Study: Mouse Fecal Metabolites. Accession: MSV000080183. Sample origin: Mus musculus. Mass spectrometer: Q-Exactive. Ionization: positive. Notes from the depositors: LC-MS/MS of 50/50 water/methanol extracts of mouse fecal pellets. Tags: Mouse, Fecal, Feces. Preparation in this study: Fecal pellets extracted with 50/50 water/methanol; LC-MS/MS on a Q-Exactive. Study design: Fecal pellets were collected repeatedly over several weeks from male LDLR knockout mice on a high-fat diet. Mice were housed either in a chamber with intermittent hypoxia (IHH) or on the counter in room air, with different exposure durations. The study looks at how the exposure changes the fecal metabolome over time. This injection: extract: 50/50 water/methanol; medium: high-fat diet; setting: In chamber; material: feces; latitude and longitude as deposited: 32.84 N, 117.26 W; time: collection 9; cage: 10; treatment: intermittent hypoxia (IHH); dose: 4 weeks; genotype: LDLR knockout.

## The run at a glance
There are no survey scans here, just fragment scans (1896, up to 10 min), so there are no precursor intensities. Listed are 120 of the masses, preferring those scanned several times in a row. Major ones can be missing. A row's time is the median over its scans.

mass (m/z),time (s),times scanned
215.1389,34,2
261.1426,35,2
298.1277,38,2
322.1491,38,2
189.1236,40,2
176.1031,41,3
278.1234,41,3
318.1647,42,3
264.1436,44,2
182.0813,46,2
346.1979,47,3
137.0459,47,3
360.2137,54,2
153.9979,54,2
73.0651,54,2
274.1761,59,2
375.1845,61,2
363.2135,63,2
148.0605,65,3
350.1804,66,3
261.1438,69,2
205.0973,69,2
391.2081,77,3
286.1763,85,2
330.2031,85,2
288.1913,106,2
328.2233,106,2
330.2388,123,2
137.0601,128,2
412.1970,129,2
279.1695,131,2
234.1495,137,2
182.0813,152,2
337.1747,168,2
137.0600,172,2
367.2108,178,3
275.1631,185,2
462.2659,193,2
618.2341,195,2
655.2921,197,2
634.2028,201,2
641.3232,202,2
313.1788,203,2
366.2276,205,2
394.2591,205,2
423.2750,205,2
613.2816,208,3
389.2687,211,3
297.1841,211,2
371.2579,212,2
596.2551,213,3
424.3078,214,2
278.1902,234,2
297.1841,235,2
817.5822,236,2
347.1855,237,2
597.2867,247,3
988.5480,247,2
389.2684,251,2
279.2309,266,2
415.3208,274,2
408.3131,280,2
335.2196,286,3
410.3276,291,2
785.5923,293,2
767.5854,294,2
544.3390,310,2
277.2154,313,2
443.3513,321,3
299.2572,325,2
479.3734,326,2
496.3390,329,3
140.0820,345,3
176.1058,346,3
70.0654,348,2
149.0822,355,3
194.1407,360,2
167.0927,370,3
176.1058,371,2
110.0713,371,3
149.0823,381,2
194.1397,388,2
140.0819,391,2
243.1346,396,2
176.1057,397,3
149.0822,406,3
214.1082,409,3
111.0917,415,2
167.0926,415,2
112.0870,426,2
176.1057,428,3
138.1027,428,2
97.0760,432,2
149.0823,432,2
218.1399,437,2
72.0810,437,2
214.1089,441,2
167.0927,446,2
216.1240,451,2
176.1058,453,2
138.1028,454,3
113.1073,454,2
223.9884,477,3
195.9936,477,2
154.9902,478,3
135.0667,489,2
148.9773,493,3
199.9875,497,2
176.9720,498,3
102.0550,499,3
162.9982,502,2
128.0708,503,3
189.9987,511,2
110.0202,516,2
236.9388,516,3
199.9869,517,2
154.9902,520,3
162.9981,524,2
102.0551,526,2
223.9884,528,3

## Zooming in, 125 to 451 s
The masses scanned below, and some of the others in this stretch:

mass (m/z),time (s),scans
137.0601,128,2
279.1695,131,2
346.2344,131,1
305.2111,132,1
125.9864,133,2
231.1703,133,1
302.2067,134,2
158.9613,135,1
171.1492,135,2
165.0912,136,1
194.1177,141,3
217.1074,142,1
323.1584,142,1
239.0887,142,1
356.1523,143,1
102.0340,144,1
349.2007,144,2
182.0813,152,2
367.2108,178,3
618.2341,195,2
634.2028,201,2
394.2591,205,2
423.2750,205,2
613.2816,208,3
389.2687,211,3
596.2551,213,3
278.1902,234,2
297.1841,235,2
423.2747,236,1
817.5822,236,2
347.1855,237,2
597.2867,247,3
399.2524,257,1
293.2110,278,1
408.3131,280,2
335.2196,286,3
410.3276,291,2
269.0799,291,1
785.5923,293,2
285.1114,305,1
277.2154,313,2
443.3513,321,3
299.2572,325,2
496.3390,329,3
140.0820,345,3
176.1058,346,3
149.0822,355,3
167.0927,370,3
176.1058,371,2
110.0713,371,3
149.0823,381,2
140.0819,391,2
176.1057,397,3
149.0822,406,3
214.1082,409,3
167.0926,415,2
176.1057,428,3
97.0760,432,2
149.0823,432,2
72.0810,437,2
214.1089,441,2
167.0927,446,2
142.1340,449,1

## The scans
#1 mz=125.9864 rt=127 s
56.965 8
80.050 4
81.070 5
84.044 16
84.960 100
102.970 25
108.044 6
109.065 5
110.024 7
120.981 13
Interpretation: Likely calcium adduct ion: CaC3H4NO2+.

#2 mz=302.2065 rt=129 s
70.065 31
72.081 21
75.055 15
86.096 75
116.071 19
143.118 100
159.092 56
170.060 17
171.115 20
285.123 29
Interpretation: C14H28N3O4+; most likely C14H27N3O4 as [M+H]+. No structure assigned.
Peaks: 70.065: C4H8N+ | 72.081: C4H10N+ | 75.055: C2H7N2O+ | 86.096: C5H12N+ | 116.071: C5H10NO2+ | 143.118: C7H15N2O+ | 159.092: C10H11N2+

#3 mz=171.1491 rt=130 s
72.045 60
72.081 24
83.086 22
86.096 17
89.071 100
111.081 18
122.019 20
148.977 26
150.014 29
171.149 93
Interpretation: Tentatively 3-Cyclohexyl-1,1-dimethylurea, CN(C)C(=O)NC1CCCCC1 (C9H18N2O, [M+H]+).
Peaks: 72.045: C3H6NO+ (C6H13N lost) | 72.081: C4H10N+ (C5H9NO lost) | 83.086: C6H11+ (C3H8N2O lost) | 86.096: C5H12N+ (C4H7NO lost) | 89.071: C3H9N2O+ (C6H10 lost) | 111.081: C7H11O+ (C2H8N2 lost) | 171.149: C9H19N2O+ precursor
Possible structures for C9H18N2O [M+H]+ (probability): 3-Cyclohexyl-1,1-dimethylurea, CN(C)C(=O)NC1CCCCC1, p=0.60 | not listed, p=0.40

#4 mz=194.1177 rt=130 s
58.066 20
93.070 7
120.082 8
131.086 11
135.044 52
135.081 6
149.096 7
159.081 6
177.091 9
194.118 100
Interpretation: C11H16NO2+; most likely C11H15NO2 as [M+H]+. No structure assigned.
Peaks: 58.066: C3H8N+ | 93.070: C7H9+ | 131.086: C10H11+ (CH5NO2 lost) | 135.044: C8H7O2+ (C3H9N lost) | 135.081: C9H11O+ (C2H5NO lost) | 149.096: C10H13O+ (CH3NO lost) | 159.081: C11H11O+ (H2O + NH3 lost) | 177.091: C11H13O2+ (NH3 lost) | 194.118: C11H16NO2+ precursor

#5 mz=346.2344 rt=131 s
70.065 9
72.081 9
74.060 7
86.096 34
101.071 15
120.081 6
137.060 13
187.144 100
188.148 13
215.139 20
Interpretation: C16H32N3O5+; most likely C16H31N3O5 as [M+H]+. No structure assigned. Likely class: Polypeptides.
Peaks: 70.065: C4H8N+ | 72.081: C4H10N+ | 74.060: C3H8NO+ | 86.096: C5H12N+ | 101.071: C4H9N2O+ | 120.081: C8H10N+ | 137.060: C8H9O2+ | 187.144: C9H19N2O2+ | 215.139: C10H19N2O3+
Possible structures for C16H31N3O5 [M+H]+ (probability): Thr-Ile-Ile, CCC(C)C(NC(=O)C(NC(=O)C(N)C(C)O)C(C)CC)C(=O)O, p=0.13 | Thr-Ile-Leu, CCC(C)C(NC(=O)C(N)C(C)O)C(=O)NC(CC(C)C)C(=O)O, p=0.07 | Thr-Leu-Ile, CCC(C)C(NC(=O)C(CC(C)C)NC(=O)C(N)C(C)O)C(=O)O, p=0.05 | not listed, p=0.75

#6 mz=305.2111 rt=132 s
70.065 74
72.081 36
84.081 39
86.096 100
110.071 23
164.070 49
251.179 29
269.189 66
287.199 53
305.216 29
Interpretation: Precursor loses H2O to 287.199, 2 H2O to 269.189, 3 H2O to 251.179. Fragments with one fitting formula: 86.096 C5H12N+, 84.081 C5H10N+, 72.081 C4H10N+, 70.065 C4H8N+. Possible markers: 86.096 (leucine or isoleucine immonium), 84.081 (lysine or pipecolate immonium), 70.065 (proline immonium). No confident formula. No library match.

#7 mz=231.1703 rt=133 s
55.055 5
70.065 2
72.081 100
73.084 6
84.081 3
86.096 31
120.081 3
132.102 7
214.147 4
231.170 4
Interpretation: C11H23N2O3+; most likely C11H22N2O3 as [M+H]+. No structure assigned. Likely class: Carboxylic acids and derivatives.
Peaks: 55.055: C4H7+ | 72.081: C4H10N+ | 86.096: C5H12N+ | 132.102: C6H14NO2+ (C5H9NO lost) | 231.170: C11H23N2O3+ precursor
Possible structures for C11H22N2O3 [M+H]+ (probability): Valylleucine, CC(C)CC(NC(=O)C(N)C(C)C)C(=O)O, p=0.13 | ValylIsoleucine, CCC(C)C(NC(=O)C(N)C(C)C)C(=O)O, p=0.09 | not listed, p=0.78

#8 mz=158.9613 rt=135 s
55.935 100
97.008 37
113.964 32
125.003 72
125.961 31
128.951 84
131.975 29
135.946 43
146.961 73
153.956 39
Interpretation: Likely inorganic or metal-containing ion.

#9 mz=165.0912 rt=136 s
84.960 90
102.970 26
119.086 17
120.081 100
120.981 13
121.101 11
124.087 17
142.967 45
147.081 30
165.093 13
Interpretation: Precursor loses H2O to 147.081, CO2 to 121.101, CH2O2 to 119.086. Fragments with one fitting formula: 121.101 C9H13+, 120.081 C8H10N+, 119.086 C9H11+. Possible markers: 120.081 (phenylalanine immonium). No confident formula. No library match.

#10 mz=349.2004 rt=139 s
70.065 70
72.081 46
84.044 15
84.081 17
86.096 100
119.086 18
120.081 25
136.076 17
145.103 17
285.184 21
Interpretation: Precursor loses CH2O2 + H2O to 285.184. Fragments with one fitting formula: 120.081 C8H10N+, 119.086 C9H11+, 86.096 C5H12N+, 84.081 C5H10N+, 84.044 C4H6NO+, 72.081 C4H10N+, 70.065 C4H8N+. Possible markers: 120.081 (phenylalanine immonium), 86.096 (leucine or isoleucine immonium), 84.081 (lysine or pipecolate immonium). No confident formula. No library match.

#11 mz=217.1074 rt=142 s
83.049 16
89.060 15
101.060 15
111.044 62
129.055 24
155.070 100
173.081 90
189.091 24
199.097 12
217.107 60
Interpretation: Precursor loses H2O to 199.097. Fragments with one fitting formula: 89.060 C4H9O2+. No confident formula. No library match.

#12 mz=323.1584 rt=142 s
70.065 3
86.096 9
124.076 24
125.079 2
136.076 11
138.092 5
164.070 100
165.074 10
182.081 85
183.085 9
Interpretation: Tentative composition C16H23N2O5+.
Peaks: 86.096: C5H12N+ | 124.076: C7H10NO+ | 136.076: C8H10NO+ | 138.092: C8H12NO+ | 164.070: C9H10NO2+ | 182.081: C9H12NO3+

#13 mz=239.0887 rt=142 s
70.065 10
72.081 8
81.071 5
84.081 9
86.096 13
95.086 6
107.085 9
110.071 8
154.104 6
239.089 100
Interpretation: Fragments with one fitting formula: 107.085 C8H11+, 95.086 C7H11+, 86.096 C5H12N+, 84.081 C5H10N+, 81.071 C6H9+, 72.081 C4H10N+, 70.065 C4H8N+. Possible markers: 86.096 (leucine or isoleucine immonium), 84.081 (lysine or pipecolate immonium), 70.065 (proline immonium). No confident formula. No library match.

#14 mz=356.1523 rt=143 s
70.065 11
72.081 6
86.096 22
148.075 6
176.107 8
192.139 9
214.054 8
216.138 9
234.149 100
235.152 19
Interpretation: Fragments with one fitting formula: 86.096 C5H12N+, 72.081 C4H10N+, 70.065 C4H8N+. Possible markers: 86.096 (leucine or isoleucine immonium). Tentative formulas, best first: C17H26NO5S+ 0.40. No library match.

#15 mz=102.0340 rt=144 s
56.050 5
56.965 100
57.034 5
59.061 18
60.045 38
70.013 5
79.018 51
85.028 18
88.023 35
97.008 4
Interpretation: No confident formula. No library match.

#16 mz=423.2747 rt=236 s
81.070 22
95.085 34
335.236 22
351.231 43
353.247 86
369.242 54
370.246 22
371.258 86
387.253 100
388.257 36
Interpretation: Level 3: related to the [M+H-2H2O]+ ion of 3alpha,6beta,7beta,12alpha-Tetrahydroxy-5beta-cholan-24-oic Acid, CC(CCC(=O)O)C1CCC2C3C(O)C(O)C4CC(O)CCC4(C)C3CC(O)C12C, with +H2O2 (+34.0055 Da). 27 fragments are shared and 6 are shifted. Ion formula C24H39O6+. The link is tentative.
Peaks: 95.085: C7H11+ | 351.231: C24H31O2+ | 369.242: C24H33O3+ (3 H2O lost) | 387.253: C24H35O4+ (2 H2O lost)

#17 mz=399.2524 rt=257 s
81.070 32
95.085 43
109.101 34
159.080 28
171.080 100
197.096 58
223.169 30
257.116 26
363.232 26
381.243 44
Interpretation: The ion is C25H35O4+.
Peaks: 81.070: C6H9+ | 95.085: C7H11+ | 109.101: C8H13+ | 159.080: C11H11O+ | 171.080: C12H11O+ | 197.096: C14H13O+ | 223.169: C14H23O2+ | 257.116: C16H17O3+ | 363.232: C25H31O2+ (2 H2O lost) | 381.243: C25H33O3+ (H2O lost)

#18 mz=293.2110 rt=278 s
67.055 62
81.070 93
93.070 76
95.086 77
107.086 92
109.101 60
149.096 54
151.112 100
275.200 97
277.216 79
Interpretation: Lipid FA 18:2;O3 (C18H32O5, [M+H-2H2O]+), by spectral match. The places of the oxygens and of any double bond are not determined. Compound class: fatty acid.
Peaks: 67.055: C5H7+ | 81.070: C6H9+ | 93.070: C7H9+ | 95.086: C7H11+ | 107.086: C8H11+ | 109.101: C8H13+ | 149.096: C10H13O+ | 151.112: C10H15O+ | 275.200: C18H27O2+ (H2O lost)

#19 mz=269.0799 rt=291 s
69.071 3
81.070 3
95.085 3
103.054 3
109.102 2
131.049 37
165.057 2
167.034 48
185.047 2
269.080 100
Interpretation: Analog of 5-hydroxy-7-methoxy-2-phenyl-2,3-dihydrochromen-4-one (COc1cc(O)c2c(c1)OC(c1ccccc1)CC2=O); mass difference -2.0157, -H2. (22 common, 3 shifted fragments) That gives C16H12O4 ([M+H]+). Reads as two fewer hydrogens (one more ring or double bond). The formula is firmer than the structure.
Peaks: 103.054: C8H7+ | 131.049: C9H7O+ | 167.034: C8H7O4+ | 269.080: C16H13O4+ precursor

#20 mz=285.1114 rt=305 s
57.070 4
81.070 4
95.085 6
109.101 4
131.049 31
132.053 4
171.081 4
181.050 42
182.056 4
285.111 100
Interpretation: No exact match. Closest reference: 5-hydroxy-7-methoxy-2-phenyl-2,3-dihydrochromen-4-one, COc1cc(O)c2c(c1)OC(c1ccccc1)CC2=O ([M+H]+ 271.0965), shifted by +14.0157 (+CH2). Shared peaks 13, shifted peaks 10. Likely C17H16O4, observed as [M+H]+. The scaffold is a hypothesis.
Peaks: 81.070: C6H9+ | 95.085: C7H11+ | 131.049: C9H7O+ | 181.050: C9H9O4+ | 285.111: C17H17O4+ precursor

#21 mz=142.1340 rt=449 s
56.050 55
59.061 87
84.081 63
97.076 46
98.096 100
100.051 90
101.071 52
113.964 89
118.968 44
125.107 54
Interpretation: The ion is C7H16N3+.
Peaks: 56.050: C3H6N+ (C4H10N2 lost) | 59.061: C2H7N2+ (C5H9N lost) | 84.081: C5H10N+ (C2H6N2 lost) | 97.076: C5H9N2+ (C2H7N lost) | 98.096: C6H12N+ (CH4N2 lost) | 125.107: C7H13N2+ (NH3 lost)

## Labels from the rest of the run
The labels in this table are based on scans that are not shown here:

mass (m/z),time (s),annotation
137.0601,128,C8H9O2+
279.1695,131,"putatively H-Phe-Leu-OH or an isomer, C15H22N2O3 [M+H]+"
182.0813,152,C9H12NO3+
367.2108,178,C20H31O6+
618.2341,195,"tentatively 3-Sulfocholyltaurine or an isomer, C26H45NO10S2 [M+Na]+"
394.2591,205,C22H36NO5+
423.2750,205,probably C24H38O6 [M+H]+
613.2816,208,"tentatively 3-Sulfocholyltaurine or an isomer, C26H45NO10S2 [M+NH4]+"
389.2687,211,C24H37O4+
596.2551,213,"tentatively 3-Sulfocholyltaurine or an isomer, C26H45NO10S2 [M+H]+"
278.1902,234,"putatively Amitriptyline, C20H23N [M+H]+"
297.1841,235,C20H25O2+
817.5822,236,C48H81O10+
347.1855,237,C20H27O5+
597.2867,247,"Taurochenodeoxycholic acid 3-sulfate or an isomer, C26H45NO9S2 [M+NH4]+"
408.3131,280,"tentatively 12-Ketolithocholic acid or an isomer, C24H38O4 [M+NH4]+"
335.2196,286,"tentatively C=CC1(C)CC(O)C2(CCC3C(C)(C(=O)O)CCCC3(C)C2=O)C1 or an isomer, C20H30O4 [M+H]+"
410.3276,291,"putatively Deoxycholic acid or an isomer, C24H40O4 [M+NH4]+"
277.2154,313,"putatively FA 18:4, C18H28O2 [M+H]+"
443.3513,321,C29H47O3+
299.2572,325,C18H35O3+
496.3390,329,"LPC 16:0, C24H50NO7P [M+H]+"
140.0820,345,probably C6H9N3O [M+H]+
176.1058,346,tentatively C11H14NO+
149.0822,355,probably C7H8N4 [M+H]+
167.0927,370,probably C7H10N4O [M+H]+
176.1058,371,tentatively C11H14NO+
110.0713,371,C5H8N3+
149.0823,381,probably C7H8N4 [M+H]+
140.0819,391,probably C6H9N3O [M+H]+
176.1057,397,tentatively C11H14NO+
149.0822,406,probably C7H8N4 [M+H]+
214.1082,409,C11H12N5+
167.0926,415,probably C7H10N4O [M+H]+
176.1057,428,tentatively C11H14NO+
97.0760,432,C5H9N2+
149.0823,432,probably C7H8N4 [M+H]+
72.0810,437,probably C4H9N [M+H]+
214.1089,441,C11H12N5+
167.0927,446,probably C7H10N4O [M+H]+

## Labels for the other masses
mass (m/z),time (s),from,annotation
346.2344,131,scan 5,probably C16H31N3O5 [M+H]+
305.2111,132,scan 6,no label
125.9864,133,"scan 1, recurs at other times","probably a calcium adduct ion (perhaps background, or a peak's tail)"
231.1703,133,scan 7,probably C11H22N2O3 [M+H]+
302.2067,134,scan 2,probably C14H27N3O4 [M+H]+
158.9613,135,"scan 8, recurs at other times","probably an inorganic or metal-containing ion (perhaps background, or a peak's tail)"
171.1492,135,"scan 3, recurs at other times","tentatively 3-Cyclohexyl-1,1-dimethylurea, C9H18N2O [M+H]+ (perhaps background, or a peak's tail)"
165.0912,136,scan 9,no label
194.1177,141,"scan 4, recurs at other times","probably C11H15NO2 [M+H]+ (perhaps background, or a peak's tail)"
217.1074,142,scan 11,no label
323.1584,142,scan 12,tentatively C16H23N2O5+
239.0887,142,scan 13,no label
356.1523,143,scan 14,no label
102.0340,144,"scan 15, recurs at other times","no label (perhaps background, or a peak's tail)"
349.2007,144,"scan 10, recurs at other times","no label (perhaps background, or a peak's tail)"
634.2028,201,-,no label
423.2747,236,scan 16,C24H39O6+
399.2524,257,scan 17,C25H35O4+
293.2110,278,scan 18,"putatively FA 18:2;O3, C18H32O5 [M+H-2H2O]+"
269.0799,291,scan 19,probably C16H12O4 [M+H]+
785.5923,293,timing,probably [2M+H]+ of the molecule that gives 410.3276 (putatively Deoxycholic acid or an isomer)
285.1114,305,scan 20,probably C17H16O4 [M+H]+
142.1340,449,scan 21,C7H16N3+

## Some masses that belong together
- At 291 s, 2 masses probably come from one molecule, putatively Deoxycholic acid or an isomer (C24H40O4): 410.3276 [M+NH4]+ and 785.5923 [2M+H]+.